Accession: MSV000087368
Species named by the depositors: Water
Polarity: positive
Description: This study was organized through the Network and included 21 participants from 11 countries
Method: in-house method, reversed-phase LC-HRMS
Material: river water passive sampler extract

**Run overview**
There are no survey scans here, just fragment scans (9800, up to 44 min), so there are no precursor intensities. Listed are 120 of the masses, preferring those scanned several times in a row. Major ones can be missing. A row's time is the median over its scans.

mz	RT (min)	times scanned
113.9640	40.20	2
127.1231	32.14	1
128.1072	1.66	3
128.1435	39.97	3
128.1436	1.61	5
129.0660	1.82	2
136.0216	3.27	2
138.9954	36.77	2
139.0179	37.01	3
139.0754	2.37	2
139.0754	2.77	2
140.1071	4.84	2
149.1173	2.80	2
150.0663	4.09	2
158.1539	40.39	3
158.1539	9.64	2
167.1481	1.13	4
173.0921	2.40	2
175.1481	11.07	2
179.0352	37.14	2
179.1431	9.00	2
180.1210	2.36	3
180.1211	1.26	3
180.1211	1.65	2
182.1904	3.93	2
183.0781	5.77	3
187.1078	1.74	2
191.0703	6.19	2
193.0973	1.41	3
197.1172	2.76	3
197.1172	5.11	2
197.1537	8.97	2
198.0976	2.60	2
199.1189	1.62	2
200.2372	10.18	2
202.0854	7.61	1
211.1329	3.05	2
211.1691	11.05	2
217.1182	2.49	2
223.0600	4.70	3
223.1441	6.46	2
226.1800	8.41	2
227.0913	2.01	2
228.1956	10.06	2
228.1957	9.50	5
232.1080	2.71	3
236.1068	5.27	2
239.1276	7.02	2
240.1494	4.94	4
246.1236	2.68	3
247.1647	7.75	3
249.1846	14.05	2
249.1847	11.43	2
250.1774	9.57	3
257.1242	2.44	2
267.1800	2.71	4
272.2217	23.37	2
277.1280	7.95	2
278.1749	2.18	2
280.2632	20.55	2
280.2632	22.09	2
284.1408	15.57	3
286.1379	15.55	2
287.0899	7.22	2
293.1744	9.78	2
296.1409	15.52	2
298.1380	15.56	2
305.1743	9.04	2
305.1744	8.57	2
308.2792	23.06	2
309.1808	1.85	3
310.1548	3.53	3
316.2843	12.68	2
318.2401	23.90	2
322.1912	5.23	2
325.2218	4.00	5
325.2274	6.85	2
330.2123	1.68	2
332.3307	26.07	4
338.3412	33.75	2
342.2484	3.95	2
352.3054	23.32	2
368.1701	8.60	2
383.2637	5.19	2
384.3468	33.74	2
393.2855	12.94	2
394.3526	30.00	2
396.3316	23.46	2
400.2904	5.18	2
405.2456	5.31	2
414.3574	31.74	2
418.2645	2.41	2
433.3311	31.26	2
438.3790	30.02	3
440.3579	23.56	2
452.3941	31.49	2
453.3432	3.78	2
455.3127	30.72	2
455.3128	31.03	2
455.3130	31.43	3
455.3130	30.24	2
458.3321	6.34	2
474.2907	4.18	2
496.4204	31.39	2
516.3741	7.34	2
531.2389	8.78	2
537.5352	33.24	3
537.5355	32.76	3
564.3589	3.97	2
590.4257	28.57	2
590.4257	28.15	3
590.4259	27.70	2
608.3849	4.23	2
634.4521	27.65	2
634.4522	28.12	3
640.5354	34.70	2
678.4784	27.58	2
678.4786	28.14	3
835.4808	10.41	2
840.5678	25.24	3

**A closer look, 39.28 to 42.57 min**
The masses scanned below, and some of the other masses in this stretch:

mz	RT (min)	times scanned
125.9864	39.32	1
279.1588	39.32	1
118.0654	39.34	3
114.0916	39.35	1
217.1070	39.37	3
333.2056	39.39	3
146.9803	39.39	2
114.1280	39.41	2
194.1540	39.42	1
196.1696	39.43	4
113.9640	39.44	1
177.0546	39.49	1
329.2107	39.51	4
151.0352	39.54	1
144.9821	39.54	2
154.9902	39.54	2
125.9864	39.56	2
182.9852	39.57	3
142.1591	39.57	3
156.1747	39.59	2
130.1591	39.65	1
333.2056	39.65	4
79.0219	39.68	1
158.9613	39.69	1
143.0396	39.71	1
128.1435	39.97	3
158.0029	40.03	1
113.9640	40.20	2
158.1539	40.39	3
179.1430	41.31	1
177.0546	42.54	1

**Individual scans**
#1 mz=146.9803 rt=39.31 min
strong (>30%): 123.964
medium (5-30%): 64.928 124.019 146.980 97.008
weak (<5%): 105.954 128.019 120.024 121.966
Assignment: Likely inorganic or metal-containing ion.

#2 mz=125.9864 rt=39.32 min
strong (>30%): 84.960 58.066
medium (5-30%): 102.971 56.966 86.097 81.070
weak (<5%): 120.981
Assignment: Likely calcium adduct ion: CaC3H4NO2+.

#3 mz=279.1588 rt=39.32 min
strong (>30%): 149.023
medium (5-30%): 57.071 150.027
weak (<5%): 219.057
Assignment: C16H23O4+; most likely C16H22O4 as [M+H]+. No structure assigned. Class: Benzene and substituted derivatives.
Peak assignments: m/z 57.071 C4H9+ | m/z 149.023 C8H5O3+ (C8H18O lost)

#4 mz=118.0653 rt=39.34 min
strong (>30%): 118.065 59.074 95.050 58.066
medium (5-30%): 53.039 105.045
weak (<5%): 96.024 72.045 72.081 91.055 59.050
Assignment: The ion is C8H8N+.

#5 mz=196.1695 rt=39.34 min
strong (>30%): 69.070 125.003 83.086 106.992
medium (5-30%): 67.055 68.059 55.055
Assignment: Ion formula probably C12H22NO+.
Peak assignments: m/z 55.055 C4H7+ (C8H15NO lost) | m/z 67.055 C5H7+ (C7H15NO lost) | m/z 69.070 C5H9+ (C7H13NO lost) | m/z 83.086 C6H11+ (C6H11NO lost)

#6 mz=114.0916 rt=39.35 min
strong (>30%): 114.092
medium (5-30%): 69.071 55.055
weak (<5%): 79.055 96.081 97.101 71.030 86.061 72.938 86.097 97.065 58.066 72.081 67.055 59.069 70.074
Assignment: [M+H]+ of C6H11NO; probably Caprolactam, OC1=NCCCCC1 or a near isomer.
Peak assignments: m/z 55.055 C4H7+ (C2H5NO lost) | m/z 58.066 C3H8N+ (C3H4O lost) | m/z 67.055 C5H7+ (CH5NO lost) | m/z 69.071 C5H9+ (CH3NO lost) | m/z 72.081 C4H10N+ (C2H2O lost) | m/z 79.055 C6H7+ (H2O + NH3 lost) | m/z 86.061 C4H8NO+ (C2H4 lost) | m/z 86.097 C5H12N+ (CO lost) | m/z 96.081 C6H10N+ (H2O lost) | m/z 97.065 C6H9O+ (NH3 lost) | m/z 114.092 C6H12NO+ (precursor)
Possible structures for C6H11NO [M+H]+ (probability): Caprolactam, OC1=NCCCCC1 0.42 | Cyclohexanone oxime, ON=C1CCCCC1 0.07 | something else 0.51

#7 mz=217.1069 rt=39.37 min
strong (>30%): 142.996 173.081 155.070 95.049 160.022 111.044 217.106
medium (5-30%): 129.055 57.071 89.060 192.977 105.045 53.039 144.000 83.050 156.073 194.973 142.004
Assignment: Ion formula probably C10H17O5+.
Peak assignments: m/z 53.039 C4H5+ (C6H12O5 lost) | m/z 57.071 C4H9+ (C6H8O5 lost) | m/z 83.050 C5H7O+ (C5H10O4 lost) | m/z 89.060 C4H9O2+ (C6H8O3 lost) | m/z 95.049 C6H7O+ (C4H10O4 lost) | m/z 111.044 C6H7O2+ (C4H10O3 lost) | m/z 129.055 C6H9O3+ (C4H8O2 lost) | m/z 155.070 C8H11O3+ (C2H6O2 lost) | m/z 173.081 C8H13O4+ (C2H4O lost) | m/z 217.106 C10H17O5+ (precursor)

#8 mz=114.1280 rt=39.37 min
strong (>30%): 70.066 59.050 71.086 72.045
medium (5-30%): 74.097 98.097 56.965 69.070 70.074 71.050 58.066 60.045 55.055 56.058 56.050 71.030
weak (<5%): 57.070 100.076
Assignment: Ion formula probably C7H16N+.
Peak assignments: m/z 55.055 C4H7+ (C3H9N lost) | m/z 56.050 C3H6N+ (C4H10 lost) | m/z 57.070 C4H9+ (C3H7N lost) | m/z 58.066 C3H8N+ (C4H8 lost) | m/z 69.070 C5H9+ (C2H7N lost) | m/z 70.066 C4H8N+ (C3H8 lost) | m/z 71.086 C5H11+ (C2H5N lost) | m/z 74.097 C4H12N+ (C3H4 lost) | m/z 98.097 C6H12N+ (CH4 lost)

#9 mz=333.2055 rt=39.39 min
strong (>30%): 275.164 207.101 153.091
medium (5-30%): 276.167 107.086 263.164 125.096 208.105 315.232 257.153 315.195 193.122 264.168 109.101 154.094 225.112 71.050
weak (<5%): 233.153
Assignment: Tentatively Cannabichromanon, CCCCCc1cc(O)c2c(c1)OC(C)(C)C(CCC(C)=O)C2=O or a related isomer (C20H28O4, [M+H]+). Class: Benzopyrans.
Peak assignments: m/z 71.050 C4H7O+ | m/z 107.086 C8H11+ | m/z 109.101 C8H13+ | m/z 125.096 C8H13O+ | m/z 153.091 C9H13O2+ (C11H16O2 lost) | m/z 193.122 C12H17O2+ (C8H12O2 lost) | m/z 207.101 C12H15O3+ (C8H14O lost) | m/z 225.112 C12H17O4+ (C8H12 lost) | m/z 233.153 C15H21O2+ (C5H8O2 lost) | m/z 257.153 C17H21O2+ (C3H8O2 lost) | m/z 263.164 C16H23O3+ (C4H6O lost) | m/z 275.164 C17H23O3+ (C3H6O lost) | m/z 315.195 C20H27O3+ (H2O lost)
Possible structures for C20H28O4 [M+H]+ (probability): Cannabichromanon, CCCCCc1cc(O)c2c(c1)OC(C)(C)C(CCC(C)=O)C2=O 0.33 | something else 0.67

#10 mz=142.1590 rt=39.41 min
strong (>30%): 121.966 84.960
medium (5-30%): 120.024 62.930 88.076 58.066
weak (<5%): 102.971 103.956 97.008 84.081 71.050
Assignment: The ion is C9H20N+. This scan alone may not settle the call. Some main peaks are unassigned, so the spectrum may be mixed.

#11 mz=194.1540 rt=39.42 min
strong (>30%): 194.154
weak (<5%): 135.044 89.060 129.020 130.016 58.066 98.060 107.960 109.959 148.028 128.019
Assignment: Ion formula probably C12H20NO+. The call may need more than this one scan.

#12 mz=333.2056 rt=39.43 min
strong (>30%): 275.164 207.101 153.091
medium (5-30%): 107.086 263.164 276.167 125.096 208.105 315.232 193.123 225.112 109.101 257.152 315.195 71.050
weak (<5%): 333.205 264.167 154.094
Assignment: Tentatively Cannabichromanon, CCCCCc1cc(O)c2c(c1)OC(C)(C)C(CCC(C)=O)C2=O or a related isomer (C20H28O4, [M+H]+). Class: Benzopyrans.
Peak assignments: m/z 71.050 C4H7O+ | m/z 107.086 C8H11+ | m/z 109.101 C8H13+ | m/z 125.096 C8H13O+ | m/z 153.091 C9H13O2+ (C11H16O2 lost) | m/z 193.123 C12H17O2+ (C8H12O2 lost) | m/z 207.101 C12H15O3+ (C8H14O lost) | m/z 225.112 C12H17O4+ (C8H12 lost) | m/z 263.164 C16H23O3+ (C4H6O lost) | m/z 275.164 C17H23O3+ (C3H6O lost) | m/z 315.195 C20H27O3+ (H2O lost) | m/z 333.205 C20H29O4+ (precursor)
Possible structures for C20H28O4 [M+H]+ (probability): Cannabichromanon, CCCCCc1cc(O)c2c(c1)OC(C)(C)C(CCC(C)=O)C2=O 0.33 | something else 0.67

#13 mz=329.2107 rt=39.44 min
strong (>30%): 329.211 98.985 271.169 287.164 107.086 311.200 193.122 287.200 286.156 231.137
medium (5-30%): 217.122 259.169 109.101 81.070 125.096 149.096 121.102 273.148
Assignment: C21H29O3+; most likely C21H28O3 as [M+H]+. No structure assigned. Class: Benzopyrans.
Peak assignments: m/z 81.070 C6H9+ | m/z 107.086 C8H11+ | m/z 109.101 C8H13+ | m/z 121.102 C9H13+ | m/z 125.096 C8H13O+ | m/z 149.096 C10H13O+ (C11H16O2 lost) | m/z 193.122 C12H17O2+ (C9H12O lost) | m/z 217.122 C14H17O2+ (C7H12O lost) | m/z 231.137 C15H19O2+ (C6H10O lost) | m/z 259.169 C17H23O2+ (C4H6O lost) | m/z 271.169 C18H23O2+ (C3H6O lost) | m/z 273.148 C17H21O3+ (C4H8 lost) | m/z 286.156 C18H22O3+• | m/z 287.164 C18H23O3+ (C3H6 lost) | m/z 287.200 C19H27O2+ (C2H2O lost) | m/z 311.200 C21H27O2+ (H2O lost) | m/z 329.211 C21H29O3+ (precursor)
Possible structures for C21H28O3 [M+H]+ (probability): CCCCCc1cc(O)c2c(c1)OC(C)(C)C1=C2C(=O)C(C)CC1 0.08 | CCCCCc1cc(O)c2c(c1)OC(C)(C)C1=C2CC(C)CC1=O 0.08 | something else 0.84

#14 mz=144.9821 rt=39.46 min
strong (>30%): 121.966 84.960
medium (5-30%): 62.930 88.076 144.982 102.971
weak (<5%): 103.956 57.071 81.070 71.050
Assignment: Likely iron adduct ion: FeC3H7NO2+.

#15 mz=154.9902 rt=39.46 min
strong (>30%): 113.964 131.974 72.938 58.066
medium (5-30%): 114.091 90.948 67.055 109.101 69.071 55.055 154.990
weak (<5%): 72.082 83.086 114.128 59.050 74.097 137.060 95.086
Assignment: Likely iron adduct ion: FeC4H7N2O+.

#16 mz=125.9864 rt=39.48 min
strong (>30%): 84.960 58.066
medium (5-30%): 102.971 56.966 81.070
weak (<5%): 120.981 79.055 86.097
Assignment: Likely calcium adduct ion: CaC3H4NO2+.

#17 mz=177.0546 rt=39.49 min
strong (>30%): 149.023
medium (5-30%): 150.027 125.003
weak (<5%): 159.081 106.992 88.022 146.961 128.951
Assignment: Ion formula probably C10H9O3+. Possibly formed in the source.
Peak assignments: m/z 149.023 C8H5O3+ (C2H4 lost)

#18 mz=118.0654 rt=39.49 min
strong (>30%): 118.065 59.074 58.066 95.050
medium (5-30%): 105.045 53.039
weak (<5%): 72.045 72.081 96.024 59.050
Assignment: Ion formula probably C8H8N+. The call may need more than this one scan.

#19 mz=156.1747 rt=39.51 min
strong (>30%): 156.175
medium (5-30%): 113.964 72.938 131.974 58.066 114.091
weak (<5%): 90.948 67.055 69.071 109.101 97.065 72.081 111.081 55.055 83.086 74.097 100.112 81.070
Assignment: The ion is C10H22N+.

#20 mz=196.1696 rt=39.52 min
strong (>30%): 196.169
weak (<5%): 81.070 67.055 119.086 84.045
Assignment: C12H22NO+; most likely C12H21NO as [M+H]+. No structure assigned.
Peak assignments: m/z 67.055 C5H7+ (C7H15NO lost) | m/z 81.070 C6H9+ (C6H13NO lost) | m/z 84.045 C4H6NO+ (C8H16 lost) | m/z 119.086 C9H11+ | m/z 196.169 C12H22NO+ (precursor)
Possible structures for C12H21NO [M+H]+ (probability): 5-(1-aminoethyl)adamantan-2-ol, CC(N)C12CC3CC(C1)C(O)C(C3)C2 0.08 | NC1C(O)C2CCCC2C2CCCC12 0.04 | [2-(aminomethyl)-2-adamantyl]methanol, NCC1(CO)C2CC3CC(C2)CC1C3 0.04 | something else 0.84

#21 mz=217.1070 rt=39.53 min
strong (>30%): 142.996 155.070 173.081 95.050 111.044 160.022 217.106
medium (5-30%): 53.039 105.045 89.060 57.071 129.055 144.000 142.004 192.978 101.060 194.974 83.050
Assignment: Ion formula probably C10H17O5+.
Peak assignments: m/z 53.039 C4H5+ (C6H12O5 lost) | m/z 57.071 C4H9+ (C6H8O5 lost) | m/z 83.050 C5H7O+ (C5H10O4 lost) | m/z 89.060 C4H9O2+ (C6H8O3 lost) | m/z 95.050 C6H7O+ (C4H10O4 lost) | m/z 101.060 C5H9O2+ (C5H8O3 lost) | m/z 111.044 C6H7O2+ (C4H10O3 lost) | m/z 129.055 C6H9O3+ (C4H8O2 lost) | m/z 155.070 C8H11O3+ (C2H6O2 lost) | m/z 173.081 C8H13O4+ (C2H4O lost) | m/z 217.106 C10H17O5+ (precursor)

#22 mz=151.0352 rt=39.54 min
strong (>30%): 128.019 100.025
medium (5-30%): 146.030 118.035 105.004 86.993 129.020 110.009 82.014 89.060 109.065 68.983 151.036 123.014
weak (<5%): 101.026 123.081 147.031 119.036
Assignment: Likely magnesium adduct ion: MgC5H7N2O2+.

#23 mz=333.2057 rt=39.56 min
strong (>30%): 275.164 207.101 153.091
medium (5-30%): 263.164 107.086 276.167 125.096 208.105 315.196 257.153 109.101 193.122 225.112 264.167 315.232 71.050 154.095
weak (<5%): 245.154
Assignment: Tentatively Cannabichromanon, CCCCCc1cc(O)c2c(c1)OC(C)(C)C(CCC(C)=O)C2=O or a related isomer (C20H28O4, [M+H]+). Class: Benzopyrans.
Peak assignments: m/z 71.050 C4H7O+ | m/z 107.086 C8H11+ | m/z 109.101 C8H13+ | m/z 125.096 C8H13O+ | m/z 153.091 C9H13O2+ (C11H16O2 lost) | m/z 193.122 C12H17O2+ (C8H12O2 lost) | m/z 207.101 C12H15O3+ (C8H14O lost) | m/z 225.112 C12H17O4+ (C8H12 lost) | m/z 245.154 C16H21O2+ (C4H8O2 lost) | m/z 257.153 C17H21O2+ (C3H8O2 lost) | m/z 263.164 C16H23O3+ (C4H6O lost) | m/z 275.164 C17H23O3+ (C3H6O lost) | m/z 315.196 C20H27O3+ (H2O lost)
Possible structures for C20H28O4 [M+H]+ (probability): Cannabichromanon, CCCCCc1cc(O)c2c(c1)OC(C)(C)C(CCC(C)=O)C2=O 0.33 | something else 0.67

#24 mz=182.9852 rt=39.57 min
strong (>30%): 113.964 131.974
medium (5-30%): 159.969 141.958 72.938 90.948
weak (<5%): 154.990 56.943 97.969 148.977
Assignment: Likely inorganic or metal-containing ion.

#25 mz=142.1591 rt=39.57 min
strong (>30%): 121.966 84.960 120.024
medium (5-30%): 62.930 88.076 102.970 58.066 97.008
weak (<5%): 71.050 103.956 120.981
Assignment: The ion is C9H20N+. This scan alone may not settle the call. Some main peaks are unassigned, so the spectrum may be mixed.

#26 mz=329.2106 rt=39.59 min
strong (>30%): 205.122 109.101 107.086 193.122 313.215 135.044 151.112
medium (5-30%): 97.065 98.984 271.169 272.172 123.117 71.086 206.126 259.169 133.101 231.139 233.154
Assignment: C21H29O3+; most likely C21H28O3 as [M+H]+. No structure assigned.
Peak assignments: m/z 71.086 C5H11+ | m/z 97.065 C6H9O+ | m/z 107.086 C8H11+ | m/z 109.101 C8H13+ | m/z 123.117 C9H15+ | m/z 133.101 C10H13+ (C11H16O3 lost) | m/z 135.044 C8H7O2+ (C13H22O lost) | m/z 151.112 C10H15O+ (C11H14O2 lost) | m/z 193.122 C12H17O2+ (C9H12O lost) | m/z 205.122 C13H17O2+ (C8H12O lost) | m/z 231.139 C15H19O2+ (C6H10O lost) | m/z 233.154 C15H21O2+ (C6H8O lost) | m/z 259.169 C17H23O2+ (C4H6O lost) | m/z 271.169 C18H23O2+ (C3H6O lost)

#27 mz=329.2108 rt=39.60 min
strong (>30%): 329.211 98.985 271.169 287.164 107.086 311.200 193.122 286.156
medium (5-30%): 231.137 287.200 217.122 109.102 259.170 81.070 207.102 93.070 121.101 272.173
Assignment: C21H29O3+; most likely C21H28O3 as [M+H]+. No structure assigned. Class: Benzopyrans.
Peak assignments: m/z 81.070 C6H9+ | m/z 93.070 C7H9+ | m/z 107.086 C8H11+ | m/z 109.102 C8H13+ | m/z 121.101 C9H13+ | m/z 193.122 C12H17O2+ (C9H12O lost) | m/z 207.102 C12H15O3+ (C9H14 lost) | m/z 217.122 C14H17O2+ (C7H12O lost) | m/z 231.137 C15H19O2+ (C6H10O lost) | m/z 259.170 C17H23O2+ (C4H6O lost) | m/z 271.169 C18H23O2+ (C3H6O lost) | m/z 286.156 C18H22O3+• | m/z 287.164 C18H23O3+ (C3H6 lost) | m/z 287.200 C19H27O2+ (C2H2O lost) | m/z 311.200 C21H27O2+ (H2O lost) | m/z 329.211 C21H29O3+ (precursor)
Possible structures for C21H28O3 [M+H]+ (probability): CCCCCc1cc(O)c2c(c1)OC(C)(C)C1=C2C(=O)C(C)CC1 0.08 | CCCCCc1cc(O)c2c(c1)OC(C)(C)C1=C2CC(C)CC1=O 0.08 | something else 0.84

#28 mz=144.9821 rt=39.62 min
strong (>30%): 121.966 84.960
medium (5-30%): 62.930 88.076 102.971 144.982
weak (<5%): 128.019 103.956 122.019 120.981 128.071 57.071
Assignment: Likely iron adduct ion: FeC3H7NO2+.

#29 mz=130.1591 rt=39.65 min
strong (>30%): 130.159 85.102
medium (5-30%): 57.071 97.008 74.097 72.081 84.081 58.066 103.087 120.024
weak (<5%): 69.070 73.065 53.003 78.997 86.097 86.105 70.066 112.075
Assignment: Ion formula probably C8H20N+. Class: Organonitrogen compounds.
Peak assignments: m/z 57.071 C4H9+ (C4H11N lost) | m/z 58.066 C3H8N+ (C5H12 lost) | m/z 69.070 C5H9+ | m/z 72.081 C4H10N+ (C4H10 lost) | m/z 74.097 C4H12N+ (C4H8 lost) | m/z 85.102 C6H13+ (C2H7N lost) | m/z 86.097 C5H12N+ (C3H8 lost) | m/z 130.159 C8H20N+ (precursor)

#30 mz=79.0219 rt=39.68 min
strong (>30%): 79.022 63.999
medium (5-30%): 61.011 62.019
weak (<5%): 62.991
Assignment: Ion formula probably C2H7OS+.
Peak assignments: m/z 61.011 C2H5S+ (H2O lost) | m/z 62.991 CH3OS+ (CH4 lost) | m/z 79.022 C2H7OS+ (precursor)
Possible structures for C2H6OS [M+H]+ (probability): Dimethyl sulfoxide, C[S+](C)[O-] 0.20 | 2-Mercaptoethanol, OCCS 0.04 | something else 0.76

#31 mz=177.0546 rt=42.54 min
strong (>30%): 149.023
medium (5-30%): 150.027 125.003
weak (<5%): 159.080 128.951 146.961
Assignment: The ion is C10H9O3+. Possibly formed in the source.
Peak assignments: m/z 149.023 C8H5O3+ (C2H4 lost)

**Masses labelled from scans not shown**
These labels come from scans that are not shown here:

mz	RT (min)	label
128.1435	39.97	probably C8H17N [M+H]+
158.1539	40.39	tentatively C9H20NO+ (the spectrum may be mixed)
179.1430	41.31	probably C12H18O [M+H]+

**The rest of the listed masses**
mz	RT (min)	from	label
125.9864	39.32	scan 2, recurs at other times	probably a calcium adduct ion (perhaps background, or a peak's tail)
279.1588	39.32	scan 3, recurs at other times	probably C16H22O4 [M+H]+ (perhaps background, or a peak's tail)
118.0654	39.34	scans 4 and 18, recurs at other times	probably C8H8N+ (perhaps background, or a peak's tail)
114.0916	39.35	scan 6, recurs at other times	likely Caprolactam or an isomer, C6H11NO [M+H]+, usually a lab contaminant (perhaps background, or a peak's tail)
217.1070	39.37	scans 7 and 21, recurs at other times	tentatively C10H17O5+ (perhaps background, or a peak's tail)
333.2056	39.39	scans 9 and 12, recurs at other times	tentatively Cannabichromanon or an isomer, C20H28O4 [M+H]+ (perhaps background, or a peak's tail)
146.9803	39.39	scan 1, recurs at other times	probably an inorganic or metal-containing ion (perhaps background, or a peak's tail)
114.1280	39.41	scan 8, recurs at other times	tentatively C7H16N+ (perhaps background, or a peak's tail)
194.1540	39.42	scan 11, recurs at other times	tentatively C12H20NO+ (perhaps background, or a peak's tail)
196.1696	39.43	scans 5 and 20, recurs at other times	probably C12H21NO [M+H]+ (perhaps background, or a peak's tail)
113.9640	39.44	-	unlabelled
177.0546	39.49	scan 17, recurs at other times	tentatively C10H9O3+ (perhaps background, or a peak's tail)
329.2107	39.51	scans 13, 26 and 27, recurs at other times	probably C21H28O3 [M+H]+ (perhaps background, or a peak's tail)
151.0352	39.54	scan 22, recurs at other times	probably a magnesium adduct ion (perhaps background, or a peak's tail)
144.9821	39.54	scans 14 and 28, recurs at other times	probably an iron adduct ion (perhaps background, or a peak's tail)
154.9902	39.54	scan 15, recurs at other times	probably an iron adduct ion (perhaps background, or a peak's tail)
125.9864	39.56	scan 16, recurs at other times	probably a calcium adduct ion (perhaps background, or a peak's tail)
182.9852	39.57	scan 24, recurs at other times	probably an inorganic or metal-containing ion (perhaps background, or a peak's tail)
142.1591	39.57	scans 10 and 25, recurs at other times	probably C9H20N+ (the spectrum may be mixed) (perhaps background, or a peak's tail)
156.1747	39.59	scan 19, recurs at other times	probably C10H22N+ (perhaps background, or a peak's tail)
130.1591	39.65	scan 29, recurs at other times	tentatively C8H20N+ (perhaps background, or a peak's tail)
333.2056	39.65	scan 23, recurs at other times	tentatively Cannabichromanon or an isomer, C20H28O4 [M+H]+ (perhaps background, or a peak's tail)
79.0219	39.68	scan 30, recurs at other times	tentatively C2H7OS+ (perhaps background, or a peak's tail)
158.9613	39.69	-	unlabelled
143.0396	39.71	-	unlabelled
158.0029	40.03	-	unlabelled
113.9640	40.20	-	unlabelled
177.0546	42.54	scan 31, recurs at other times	probably C10H9O3+ (perhaps background, or a peak's tail)